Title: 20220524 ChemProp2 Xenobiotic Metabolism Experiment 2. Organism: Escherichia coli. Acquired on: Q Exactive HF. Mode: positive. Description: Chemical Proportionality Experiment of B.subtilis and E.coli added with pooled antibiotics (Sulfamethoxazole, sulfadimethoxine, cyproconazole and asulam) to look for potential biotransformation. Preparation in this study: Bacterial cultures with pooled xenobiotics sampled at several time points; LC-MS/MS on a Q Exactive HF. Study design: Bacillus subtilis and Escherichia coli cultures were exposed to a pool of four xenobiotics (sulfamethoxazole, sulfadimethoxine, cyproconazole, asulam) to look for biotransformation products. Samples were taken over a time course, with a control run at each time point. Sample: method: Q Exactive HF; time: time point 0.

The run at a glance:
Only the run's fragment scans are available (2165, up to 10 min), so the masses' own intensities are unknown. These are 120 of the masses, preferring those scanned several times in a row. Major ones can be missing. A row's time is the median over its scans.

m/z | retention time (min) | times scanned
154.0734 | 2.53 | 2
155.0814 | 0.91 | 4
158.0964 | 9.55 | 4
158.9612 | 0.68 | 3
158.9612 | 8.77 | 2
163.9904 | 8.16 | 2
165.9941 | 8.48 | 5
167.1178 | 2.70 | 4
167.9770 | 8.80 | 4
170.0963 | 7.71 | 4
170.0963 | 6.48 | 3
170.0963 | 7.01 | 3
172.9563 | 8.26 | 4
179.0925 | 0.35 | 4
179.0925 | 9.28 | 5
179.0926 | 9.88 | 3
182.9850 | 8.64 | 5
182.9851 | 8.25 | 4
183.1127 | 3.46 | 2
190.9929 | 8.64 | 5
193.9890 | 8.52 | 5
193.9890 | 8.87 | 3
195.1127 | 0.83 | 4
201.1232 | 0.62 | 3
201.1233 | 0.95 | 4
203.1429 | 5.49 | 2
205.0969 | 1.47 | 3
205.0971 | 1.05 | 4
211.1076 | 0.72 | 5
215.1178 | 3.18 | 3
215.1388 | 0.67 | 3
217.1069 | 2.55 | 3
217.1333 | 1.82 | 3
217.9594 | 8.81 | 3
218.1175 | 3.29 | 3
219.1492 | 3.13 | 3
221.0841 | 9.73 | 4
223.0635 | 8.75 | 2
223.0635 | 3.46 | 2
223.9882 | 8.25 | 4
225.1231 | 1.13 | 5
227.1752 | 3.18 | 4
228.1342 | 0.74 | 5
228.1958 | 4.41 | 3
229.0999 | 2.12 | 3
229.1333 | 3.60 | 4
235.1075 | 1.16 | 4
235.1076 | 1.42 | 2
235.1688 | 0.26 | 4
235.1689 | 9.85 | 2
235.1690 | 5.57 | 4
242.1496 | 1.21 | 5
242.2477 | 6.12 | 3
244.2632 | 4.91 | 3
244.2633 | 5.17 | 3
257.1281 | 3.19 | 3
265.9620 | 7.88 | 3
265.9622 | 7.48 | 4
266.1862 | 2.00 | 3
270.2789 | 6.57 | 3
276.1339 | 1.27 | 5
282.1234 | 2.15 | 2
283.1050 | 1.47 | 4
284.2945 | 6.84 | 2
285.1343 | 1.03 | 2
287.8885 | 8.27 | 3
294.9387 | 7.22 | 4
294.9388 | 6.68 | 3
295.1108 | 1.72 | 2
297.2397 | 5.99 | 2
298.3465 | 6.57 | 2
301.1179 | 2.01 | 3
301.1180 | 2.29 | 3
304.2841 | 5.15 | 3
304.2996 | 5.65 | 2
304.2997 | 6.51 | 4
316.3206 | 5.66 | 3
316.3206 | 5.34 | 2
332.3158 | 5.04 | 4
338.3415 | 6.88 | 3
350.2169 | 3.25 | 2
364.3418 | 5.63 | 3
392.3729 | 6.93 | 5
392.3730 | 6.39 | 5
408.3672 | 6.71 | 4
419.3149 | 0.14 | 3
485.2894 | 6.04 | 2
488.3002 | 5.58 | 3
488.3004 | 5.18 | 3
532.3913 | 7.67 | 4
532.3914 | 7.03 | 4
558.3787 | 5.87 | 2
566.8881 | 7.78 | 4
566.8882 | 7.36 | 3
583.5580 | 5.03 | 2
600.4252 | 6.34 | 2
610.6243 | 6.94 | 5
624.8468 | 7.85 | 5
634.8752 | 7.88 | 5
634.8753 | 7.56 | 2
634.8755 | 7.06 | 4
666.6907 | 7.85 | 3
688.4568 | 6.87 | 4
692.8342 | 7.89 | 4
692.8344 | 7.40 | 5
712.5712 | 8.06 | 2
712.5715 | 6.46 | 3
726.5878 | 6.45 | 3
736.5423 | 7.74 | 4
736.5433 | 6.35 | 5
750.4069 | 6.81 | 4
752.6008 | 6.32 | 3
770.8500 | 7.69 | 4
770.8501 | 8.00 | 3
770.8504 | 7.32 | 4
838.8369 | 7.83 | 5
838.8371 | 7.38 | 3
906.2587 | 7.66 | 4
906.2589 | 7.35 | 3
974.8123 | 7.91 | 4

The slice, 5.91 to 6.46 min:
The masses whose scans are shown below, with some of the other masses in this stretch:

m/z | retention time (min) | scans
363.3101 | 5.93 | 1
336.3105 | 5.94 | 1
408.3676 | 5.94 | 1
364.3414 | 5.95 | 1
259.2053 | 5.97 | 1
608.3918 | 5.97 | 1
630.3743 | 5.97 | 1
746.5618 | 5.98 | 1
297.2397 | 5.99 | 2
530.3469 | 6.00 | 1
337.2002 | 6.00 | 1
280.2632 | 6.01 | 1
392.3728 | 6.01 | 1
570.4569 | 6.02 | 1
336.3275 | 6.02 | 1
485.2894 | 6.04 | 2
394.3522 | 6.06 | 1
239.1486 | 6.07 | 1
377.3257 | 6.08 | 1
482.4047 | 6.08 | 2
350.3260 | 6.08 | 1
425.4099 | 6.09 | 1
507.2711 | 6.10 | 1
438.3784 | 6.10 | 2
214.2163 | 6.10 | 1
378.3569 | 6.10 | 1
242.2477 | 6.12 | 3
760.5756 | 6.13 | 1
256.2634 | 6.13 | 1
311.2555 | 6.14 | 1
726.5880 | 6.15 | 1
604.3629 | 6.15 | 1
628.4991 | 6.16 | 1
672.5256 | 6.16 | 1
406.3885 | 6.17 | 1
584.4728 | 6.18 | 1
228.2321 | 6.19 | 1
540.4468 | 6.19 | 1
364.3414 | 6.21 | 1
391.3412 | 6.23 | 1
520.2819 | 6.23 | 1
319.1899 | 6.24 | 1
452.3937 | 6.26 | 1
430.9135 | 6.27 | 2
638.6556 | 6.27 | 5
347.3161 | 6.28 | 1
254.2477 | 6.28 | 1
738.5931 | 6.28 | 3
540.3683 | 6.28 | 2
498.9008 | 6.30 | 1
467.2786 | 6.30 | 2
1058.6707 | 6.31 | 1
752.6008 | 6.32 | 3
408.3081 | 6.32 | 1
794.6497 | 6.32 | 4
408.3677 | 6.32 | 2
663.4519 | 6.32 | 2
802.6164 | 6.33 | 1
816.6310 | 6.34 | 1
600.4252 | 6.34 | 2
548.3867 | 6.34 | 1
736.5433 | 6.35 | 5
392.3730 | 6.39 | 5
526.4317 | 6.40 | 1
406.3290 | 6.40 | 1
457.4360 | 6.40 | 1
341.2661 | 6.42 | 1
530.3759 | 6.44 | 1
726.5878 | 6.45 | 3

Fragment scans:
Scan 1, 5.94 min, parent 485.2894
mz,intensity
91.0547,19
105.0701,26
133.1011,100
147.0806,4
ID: [M+H]+ of C29H40O6, probably CCCc1ccc(C2OC(C(O)CO)C3OC(c4ccc(CCC)cc4)OC(CCC)C3O2)cc1.
Possible structures for C29H40O6 [M+H]+ (probability): CCCc1ccc(C2OC(C(O)CO)C3OC(c4ccc(CCC)cc4)OC(CCC)C3O2)cc1 (87%); none of these (13%)
Fragment ions: 133.1011 C10H13+; 105.0701 C8H9+; 91.0547 C7H7+ benzyl/tropylium

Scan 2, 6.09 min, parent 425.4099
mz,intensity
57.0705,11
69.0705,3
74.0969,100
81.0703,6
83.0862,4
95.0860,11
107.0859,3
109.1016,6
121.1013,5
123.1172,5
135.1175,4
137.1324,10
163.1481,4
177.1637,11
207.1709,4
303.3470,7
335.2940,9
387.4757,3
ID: Formula candidates: C26H53N2O2+, score 0.70. If right, neutral C26H52N2O2, [M+H]+. If C26H53N2O2+: fragments: 177.1637 C13H21+, 137.1324 C10H17+, 123.1172 C9H15+, 121.1013 C9H13+, 109.1016 C8H13+, 95.0860 C7H11+, 83.0862 C6H11+, 81.0703 C6H9+, 74.0969 C4H12N+, 57.0705 C4H9+.

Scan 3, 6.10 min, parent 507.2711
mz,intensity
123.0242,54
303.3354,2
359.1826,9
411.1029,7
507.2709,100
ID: Comes out with scan 1, and the two masses fit one molecule, C29H40O6, as [M+H]+ there and [M+Na]+ here. So this ion is probably C29H40NaO6+.

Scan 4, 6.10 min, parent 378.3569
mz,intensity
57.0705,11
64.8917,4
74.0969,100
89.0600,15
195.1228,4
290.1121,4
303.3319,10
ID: Small ions: 89.0600 C4H9O2+, 74.0969 C4H12N+.

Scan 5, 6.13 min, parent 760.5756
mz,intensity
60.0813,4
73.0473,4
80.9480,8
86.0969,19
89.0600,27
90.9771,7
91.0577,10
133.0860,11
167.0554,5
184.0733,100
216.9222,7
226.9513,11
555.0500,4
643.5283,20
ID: Small ions: 133.0860 C6H13O3+, 89.0600 C4H9O2+, 86.0969 C5H12N+.

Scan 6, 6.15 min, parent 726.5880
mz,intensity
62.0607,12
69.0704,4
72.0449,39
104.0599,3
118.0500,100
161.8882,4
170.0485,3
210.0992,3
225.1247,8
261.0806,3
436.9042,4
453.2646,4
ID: Small ions: 118.0500 C4H8NO3+, 72.0449 C3H6NO+.

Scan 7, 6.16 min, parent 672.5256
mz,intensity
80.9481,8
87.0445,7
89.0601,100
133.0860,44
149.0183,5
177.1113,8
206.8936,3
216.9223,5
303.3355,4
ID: [M+NH4]+ of C34H70O11; a weak lead is CCCCCCCCCCCCCCOCCOCCOCCOCCOCCOCCOCCOCCOCCOCCO or something close to it.
Fragment ions: 177.1113 C8H17O4+; 133.0860 C6H13O3+; 89.0601 C4H9O2+; 87.0445 C4H7O2+

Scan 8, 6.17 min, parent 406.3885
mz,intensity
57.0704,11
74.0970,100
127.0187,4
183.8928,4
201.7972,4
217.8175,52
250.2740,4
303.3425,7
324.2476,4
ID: Small ions: 74.0970 C4H12N+, 57.0704 C4H9+.

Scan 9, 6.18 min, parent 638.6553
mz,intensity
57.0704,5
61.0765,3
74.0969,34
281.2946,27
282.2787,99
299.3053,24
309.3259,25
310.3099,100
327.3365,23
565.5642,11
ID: Small ions: 74.0969 C4H12N+. Formula candidates: C40H84N3O2+, score 0.33.

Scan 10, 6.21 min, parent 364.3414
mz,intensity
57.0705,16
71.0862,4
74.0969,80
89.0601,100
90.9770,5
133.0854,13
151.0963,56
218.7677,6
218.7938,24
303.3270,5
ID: Ion formula probably C20H46NO4+.
Fragment ions: 151.0963 C6H15O4+; 71.0862 C5H11+; 57.0705 C4H9+

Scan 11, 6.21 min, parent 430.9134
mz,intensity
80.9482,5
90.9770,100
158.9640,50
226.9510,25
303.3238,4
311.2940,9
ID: Reads as salt cluster ion.

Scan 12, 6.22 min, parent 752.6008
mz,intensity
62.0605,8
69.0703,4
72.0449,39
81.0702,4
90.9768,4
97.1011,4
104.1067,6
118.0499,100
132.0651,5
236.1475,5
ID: Small ions: 132.0651 C5H10NO3+, 118.0499 C4H8NO3+, 104.1067 C5H14NO+, 72.0449 C3H6NO+, 62.0605 C2H8NO+. Formula candidates: C44H82NO8+, score 0.22; C42H83NNaO8+, score 0.16.

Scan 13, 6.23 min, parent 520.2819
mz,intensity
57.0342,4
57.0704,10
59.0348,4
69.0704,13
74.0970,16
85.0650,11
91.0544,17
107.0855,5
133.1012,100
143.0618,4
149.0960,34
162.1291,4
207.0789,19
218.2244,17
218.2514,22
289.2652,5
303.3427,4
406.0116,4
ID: Small ions: 149.0960 C10H13O+, 133.1012 C10H13+, 107.0855 C8H11+, 91.0544 C7H7+, 85.0650 C5H9O+, 74.0970 C4H12N+, 69.0704 C5H9+, 57.0704 C4H9+.

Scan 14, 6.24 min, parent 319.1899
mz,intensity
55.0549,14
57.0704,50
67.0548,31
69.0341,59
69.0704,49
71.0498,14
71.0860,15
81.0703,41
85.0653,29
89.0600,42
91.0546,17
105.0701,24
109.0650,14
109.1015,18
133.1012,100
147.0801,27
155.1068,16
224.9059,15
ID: Likely formula C19H26O4 ([M+H]+, ion C19H27O4+).
Fragment ions: 155.1068 C9H15O2+; 147.0801 C10H11O+; 133.1012 C10H13+; 109.1015 C8H13+; 109.0650 C7H9O+; 105.0701 C8H9+; 91.0546 C7H7+; 85.0653 C5H9O+; 81.0703 C6H9+; 71.0860 C5H11+; 71.0498 C4H7O+; 69.0704 C5H9+; 69.0341 C4H5O+; 67.0548 C5H7+; 57.0704 C4H9+; 55.0549 C4H7+

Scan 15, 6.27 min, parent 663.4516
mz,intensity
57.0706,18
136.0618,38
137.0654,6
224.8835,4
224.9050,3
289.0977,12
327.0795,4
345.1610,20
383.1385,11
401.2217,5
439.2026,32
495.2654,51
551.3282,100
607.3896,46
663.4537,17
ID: Tentatively Tris(2,4-di-tert-butylphenyl)phosphate, CC(C)(C)c1ccc(OP(=O)(Oc2ccc(C(C)(C)C)cc2C(C)(C)C)Oc2ccc(C(C)(C)C)cc2C(C)(C)C)c(C(C)(C)C)c1 (C42H63O4P, [M+H]+).
Possible structures for C42H63O4P [M+H]+ (probability): Tris(2,4-di-tert-butylphenyl)phosphate, CC(C)(C)c1ccc(OP(=O)(Oc2ccc(C(C)(C)C)cc2C(C)(C)C)Oc2ccc(C(C)(C)C)cc2C(C)(C)C)c(C(C)(C)C)c1 (60%); none of these (40%)
Fragment ions: 663.4537 C42H64O4P+ precursor; 607.3896 C38H56O4P+ loss of C4H8; 551.3282 C34H48O4P+; 495.2654 C30H40O4P+; 439.2026 C26H32O4P+; 345.1610 C20H26O3P+; 57.0706 C4H9+

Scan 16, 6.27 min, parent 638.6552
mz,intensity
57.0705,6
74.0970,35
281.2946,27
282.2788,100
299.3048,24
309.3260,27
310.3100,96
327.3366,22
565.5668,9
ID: Small ions: 74.0970 C4H12N+. Formula candidates: C40H84N3O2+, score 0.49.

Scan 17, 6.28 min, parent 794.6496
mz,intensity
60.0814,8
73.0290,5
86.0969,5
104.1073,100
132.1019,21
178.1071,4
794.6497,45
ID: Ion formula probably C47H88NO8+.
Fragment ions: 794.6497 C47H88NO8+ precursor; 178.1071 C7H16NO4+; 132.1019 C6H14NO2+; 104.1073 C5H14NO+; 86.0969 C5H12N+; 73.0290 C3H5O2+; 60.0814 C3H10N+

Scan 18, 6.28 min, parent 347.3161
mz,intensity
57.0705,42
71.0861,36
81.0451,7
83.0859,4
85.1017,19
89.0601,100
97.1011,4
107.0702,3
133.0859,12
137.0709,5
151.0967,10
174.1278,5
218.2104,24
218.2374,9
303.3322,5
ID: [M+H]+ of C20H42O4; a weak lead is 2-[2-(2-tetradecoxyethoxy)ethoxy]ethanol, CCCCCCCCCCCCCCOCCOCCOCCO or something close to it.
Fragment ions: 151.0967 C6H15O4+; 85.1017 C6H13+; 83.0859 C6H11+; 71.0861 C5H11+; 57.0705 C4H9+

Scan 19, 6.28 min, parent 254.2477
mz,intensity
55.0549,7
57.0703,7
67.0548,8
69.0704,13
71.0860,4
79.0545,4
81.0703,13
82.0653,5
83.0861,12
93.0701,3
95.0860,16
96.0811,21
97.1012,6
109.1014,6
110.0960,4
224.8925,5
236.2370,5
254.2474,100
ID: Likely formula C16H31NO ([M+H]+, ion C16H32NO+).
Fragment ions: 254.2474 C16H32NO+ precursor; 236.2370 C16H30N+ loss of H2O; 110.0960 C7H12N+; 109.1014 C8H13+; 97.1012 C7H13+; 96.0811 C6H10N+; 95.0860 C7H11+; 93.0701 C7H9+; 83.0861 C6H11+; 82.0653 C5H8N+; 81.0703 C6H9+; 79.0545 C6H7+; 71.0860 C5H11+; 69.0704 C5H9+; 67.0548 C5H7+; 57.0703 C4H9+; 55.0549 C4H7+

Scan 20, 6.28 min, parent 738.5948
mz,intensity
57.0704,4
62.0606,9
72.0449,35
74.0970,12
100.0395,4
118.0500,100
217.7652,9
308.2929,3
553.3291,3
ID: Small ions: 118.0500 C4H8NO3+, 72.0449 C3H6NO+, 62.0606 C2H8NO+.

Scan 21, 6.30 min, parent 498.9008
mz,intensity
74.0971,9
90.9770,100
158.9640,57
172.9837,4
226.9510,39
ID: Reads as salt cluster ion.

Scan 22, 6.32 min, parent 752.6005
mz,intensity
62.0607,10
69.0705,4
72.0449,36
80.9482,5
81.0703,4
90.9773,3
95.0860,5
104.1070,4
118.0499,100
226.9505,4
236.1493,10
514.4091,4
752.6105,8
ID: Small ions: 118.0499 C4H8NO3+, 72.0449 C3H6NO+. Formula candidates: C44H82NO8+, score 0.20; C42H83NNaO8+, score 0.12.

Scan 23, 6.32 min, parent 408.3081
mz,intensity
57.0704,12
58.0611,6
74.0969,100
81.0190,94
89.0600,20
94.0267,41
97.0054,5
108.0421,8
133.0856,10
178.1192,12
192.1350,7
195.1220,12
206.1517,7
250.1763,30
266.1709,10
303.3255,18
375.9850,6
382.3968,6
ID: Ion formula probably C22H43NNaO4+.
Fragment ions: 206.1517 C11H21NNaO+; 192.1350 C10H19NNaO+; 108.0421 C4H7NNaO+; 94.0267 C3H5NNaO+; 74.0969 C4H12N+; 57.0704 C4H9+

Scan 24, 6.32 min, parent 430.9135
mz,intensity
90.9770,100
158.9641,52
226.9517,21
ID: Reads as salt cluster ion.

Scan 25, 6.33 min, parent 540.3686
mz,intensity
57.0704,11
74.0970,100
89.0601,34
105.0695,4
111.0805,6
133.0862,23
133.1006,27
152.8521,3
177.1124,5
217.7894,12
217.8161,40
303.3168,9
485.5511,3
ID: Ion formula probably C33H50NO5+. This spectrum alone may not be enough to confirm it.
Possible structures for C33H49NO5 [M+H]+ (probability): Phe-DCA, CC(CCC(=O)NC(Cc1ccccc1)C(=O)O)C1CCC2C3CCC4CC(O)CCC4(C)C3CC(O)C12C (14%); none of these (86%)
Fragment ions: 133.1006 C10H13+; 111.0805 C7H11O+; 74.0970 C4H12N+; 57.0704 C4H9+

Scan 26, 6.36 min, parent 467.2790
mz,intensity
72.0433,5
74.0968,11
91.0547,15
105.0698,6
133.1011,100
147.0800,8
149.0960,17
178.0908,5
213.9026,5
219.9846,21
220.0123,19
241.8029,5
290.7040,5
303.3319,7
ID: Composition C29H39O5+; not identified further. A better scan would help confirm this.
Fragment ions: 149.0960 C10H13O+; 147.0800 C10H11O+; 133.1011 C10H13+; 105.0698 C8H9+; 91.0547 C7H7+

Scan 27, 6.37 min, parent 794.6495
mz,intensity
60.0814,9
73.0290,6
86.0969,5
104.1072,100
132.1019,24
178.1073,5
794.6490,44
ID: Ion formula probably C47H88NO8+.
Fragment ions: 794.6490 C47H88NO8+ precursor; 178.1073 C7H16NO4+; 132.1019 C6H14NO2+; 104.1072 C5H14NO+; 86.0969 C5H12N+; 73.0290 C3H5O2+; 60.0814 C3H10N+

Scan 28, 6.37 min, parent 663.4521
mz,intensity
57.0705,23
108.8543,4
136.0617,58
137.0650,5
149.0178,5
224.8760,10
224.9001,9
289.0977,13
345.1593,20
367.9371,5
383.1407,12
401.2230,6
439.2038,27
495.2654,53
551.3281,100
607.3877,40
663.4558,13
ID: Tentatively Tris(2,4-di-tert-butylphenyl)phosphate, CC(C)(C)c1ccc(OP(=O)(Oc2ccc(C(C)(C)C)cc2C(C)(C)C)Oc2ccc(C(C)(C)C)cc2C(C)(C)C)c(C(C)(C)C)c1 (C42H63O4P, [M+H]+).
Possible structures for C42H63O4P [M+H]+ (probability): Tris(2,4-di-tert-butylphenyl)phosphate, CC(C)(C)c1ccc(OP(=O)(Oc2ccc(C(C)(C)C)cc2C(C)(C)C)Oc2ccc(C(C)(C)C)cc2C(C)(C)C)c(C(C)(C)C)c1 (59%); none of these (41%)
Fragment ions: 663.4558 C42H64O4P+ precursor; 551.3281 C34H48O4P+; 495.2654 C30H40O4P+; 439.2038 C26H32O4P+; 401.2230 C24H34O3P+; 383.1407 C22H24O4P+; 57.0705 C4H9+

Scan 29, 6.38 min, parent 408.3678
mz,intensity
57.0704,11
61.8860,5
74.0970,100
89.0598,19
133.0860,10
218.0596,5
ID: Composition C22H50NO5+; not identified further. A better scan would help confirm this.
Fragment ions: 57.0704 C4H9+

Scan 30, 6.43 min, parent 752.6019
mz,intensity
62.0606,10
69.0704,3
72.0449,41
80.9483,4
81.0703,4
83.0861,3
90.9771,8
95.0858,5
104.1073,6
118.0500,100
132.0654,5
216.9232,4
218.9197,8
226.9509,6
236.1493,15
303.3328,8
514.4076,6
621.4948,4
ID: Small ions: 118.0500 C4H8NO3+, 104.1073 C5H14NO+, 72.0449 C3H6NO+. Formula candidates: C44H82NO8+, score 0.46.

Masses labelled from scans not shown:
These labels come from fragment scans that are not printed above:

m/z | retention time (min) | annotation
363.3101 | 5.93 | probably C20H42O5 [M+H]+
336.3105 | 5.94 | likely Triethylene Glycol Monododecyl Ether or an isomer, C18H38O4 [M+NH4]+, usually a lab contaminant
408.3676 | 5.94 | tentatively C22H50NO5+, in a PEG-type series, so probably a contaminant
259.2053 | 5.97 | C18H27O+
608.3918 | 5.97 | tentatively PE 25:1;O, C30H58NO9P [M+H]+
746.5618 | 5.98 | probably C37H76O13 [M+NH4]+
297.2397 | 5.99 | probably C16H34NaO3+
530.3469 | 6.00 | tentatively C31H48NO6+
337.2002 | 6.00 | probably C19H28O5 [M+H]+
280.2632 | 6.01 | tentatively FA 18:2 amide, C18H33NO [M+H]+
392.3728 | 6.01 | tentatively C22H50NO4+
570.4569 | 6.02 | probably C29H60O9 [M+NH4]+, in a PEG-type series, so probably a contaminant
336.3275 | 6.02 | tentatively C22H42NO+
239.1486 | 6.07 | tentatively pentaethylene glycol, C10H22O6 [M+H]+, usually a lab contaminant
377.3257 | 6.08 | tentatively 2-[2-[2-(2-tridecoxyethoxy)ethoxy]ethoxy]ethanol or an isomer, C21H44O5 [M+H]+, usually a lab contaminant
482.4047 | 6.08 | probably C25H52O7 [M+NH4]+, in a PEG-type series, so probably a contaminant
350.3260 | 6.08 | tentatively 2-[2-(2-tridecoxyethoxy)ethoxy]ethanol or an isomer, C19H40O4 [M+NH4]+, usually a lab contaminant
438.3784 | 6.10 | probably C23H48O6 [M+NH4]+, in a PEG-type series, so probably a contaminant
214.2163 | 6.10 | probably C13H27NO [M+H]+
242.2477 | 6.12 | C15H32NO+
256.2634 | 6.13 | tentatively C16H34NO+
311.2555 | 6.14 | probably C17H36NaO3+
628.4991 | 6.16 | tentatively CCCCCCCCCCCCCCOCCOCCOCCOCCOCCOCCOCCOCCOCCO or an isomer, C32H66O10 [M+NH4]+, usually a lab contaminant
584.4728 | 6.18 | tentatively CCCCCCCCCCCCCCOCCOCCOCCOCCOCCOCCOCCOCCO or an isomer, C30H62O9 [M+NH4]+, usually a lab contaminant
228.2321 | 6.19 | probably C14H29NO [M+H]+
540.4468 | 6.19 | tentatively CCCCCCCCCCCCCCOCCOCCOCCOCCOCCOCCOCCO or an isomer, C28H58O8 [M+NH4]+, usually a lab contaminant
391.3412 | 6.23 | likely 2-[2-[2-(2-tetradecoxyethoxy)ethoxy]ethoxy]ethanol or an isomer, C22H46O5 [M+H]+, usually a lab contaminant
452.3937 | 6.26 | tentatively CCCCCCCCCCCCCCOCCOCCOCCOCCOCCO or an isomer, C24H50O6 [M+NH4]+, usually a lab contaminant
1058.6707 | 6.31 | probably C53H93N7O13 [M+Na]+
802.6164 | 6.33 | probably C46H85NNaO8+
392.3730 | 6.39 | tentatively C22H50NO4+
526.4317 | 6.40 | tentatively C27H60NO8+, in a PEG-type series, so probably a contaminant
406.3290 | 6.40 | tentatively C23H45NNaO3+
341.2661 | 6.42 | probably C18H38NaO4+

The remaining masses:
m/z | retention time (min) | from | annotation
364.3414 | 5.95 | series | likely an ethoxylated polymer, one of a series 44.026 Da apart in neutral mass
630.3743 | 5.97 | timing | probably [M+Na]+ of the molecule that gives 608.3918 (tentatively PE 25:1;O)
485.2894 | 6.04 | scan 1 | likely CCCc1ccc(C2OC(C(O)CO)C3OC(c4ccc(CCC)cc4)OC(CCC)C3O2)cc1, C29H40O6 [M+H]+
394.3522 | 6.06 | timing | probably [M+NH4]+ of the molecule that gives 377.3257 (C21H44O5), usually a lab contaminant
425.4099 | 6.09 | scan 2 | unlabelled
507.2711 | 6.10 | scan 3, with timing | probably [M+Na]+ of the molecule that gives 485.2894 (C29H40O6)
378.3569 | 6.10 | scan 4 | unlabelled
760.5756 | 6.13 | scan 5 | unlabelled
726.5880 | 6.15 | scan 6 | unlabelled
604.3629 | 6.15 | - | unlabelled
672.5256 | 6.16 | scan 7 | tentatively CCCCCCCCCCCCCCOCCOCCOCCOCCOCCOCCOCCOCCOCCOCCO or an isomer, C34H70O11 [M+NH4]+, usually a lab contaminant
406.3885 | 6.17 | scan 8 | unlabelled
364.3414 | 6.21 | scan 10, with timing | probably [M+NH4]+ of the molecule that gives 347.3161 (tentatively 2-[2-(2-tetradecoxyethoxy)ethoxy]ethanol or an isomer), usually a lab contaminant
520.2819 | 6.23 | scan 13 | unlabelled
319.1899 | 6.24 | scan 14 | probably C19H26O4 [M+H]+
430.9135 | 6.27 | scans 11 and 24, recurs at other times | probably a salt cluster ion (perhaps background, or a peak's tail)
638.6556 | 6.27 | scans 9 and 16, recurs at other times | unlabelled (perhaps background, or a peak's tail)
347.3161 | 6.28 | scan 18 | tentatively 2-[2-(2-tetradecoxyethoxy)ethoxy]ethanol or an isomer, C20H42O4 [M+H]+, usually a lab contaminant
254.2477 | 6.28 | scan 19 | probably C16H31NO [M+H]+
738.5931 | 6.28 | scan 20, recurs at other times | unlabelled (perhaps background, or a peak's tail)
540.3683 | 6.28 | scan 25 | tentatively C33H50NO5+
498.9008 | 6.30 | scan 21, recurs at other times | probably a salt cluster ion (perhaps background, or a peak's tail)
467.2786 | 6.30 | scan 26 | probably C29H39O5+
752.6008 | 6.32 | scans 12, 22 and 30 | unlabelled
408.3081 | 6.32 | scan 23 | tentatively C22H43NNaO4+
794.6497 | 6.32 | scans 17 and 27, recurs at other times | tentatively C47H88NO8+ (perhaps background, or a peak's tail)
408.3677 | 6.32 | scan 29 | probably C22H50NO5+, in a PEG-type series, so probably a contaminant
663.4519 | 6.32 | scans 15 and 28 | tentatively Tris(2,4-di-tert-butylphenyl)phosphate, C42H63O4P [M+H]+, usually a lab contaminant
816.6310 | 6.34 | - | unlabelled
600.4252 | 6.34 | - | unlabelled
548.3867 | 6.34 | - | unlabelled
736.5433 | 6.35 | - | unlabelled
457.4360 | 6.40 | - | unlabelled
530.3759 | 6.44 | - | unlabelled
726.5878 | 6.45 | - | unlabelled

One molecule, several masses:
- At 5.97 min, 2 masses probably come from one molecule, tentatively PE 25:1;O (C30H58NO9P): 608.3918 [M+H]+ and 630.3743 [M+Na]+.
- At 6.04 min, 2 masses probably come from one molecule, likely CCCc1ccc(C2OC(C(O)CO)C3OC(c4ccc(CCC)cc4)OC(CCC)C3O2)cc1 (C29H40O6): 485.2894 [M+H]+ and 507.2711 [M+Na]+.
- At 6.08 min, 2 masses probably come from one molecule, tentatively 2-[2-[2-(2-tridecoxyethoxy)ethoxy]ethoxy]ethanol or an isomer (C21H44O5), usually a lab contaminant: 377.3257 [M+H]+ and 394.3522 [M+NH4]+.
- At 6.28 min, 2 masses probably come from one molecule, tentatively 2-[2-(2-tetradecoxyethoxy)ethoxy]ethanol or an isomer (C20H42O4), usually a lab contaminant: 347.3161 [M+H]+ and 364.3414 [M+NH4]+.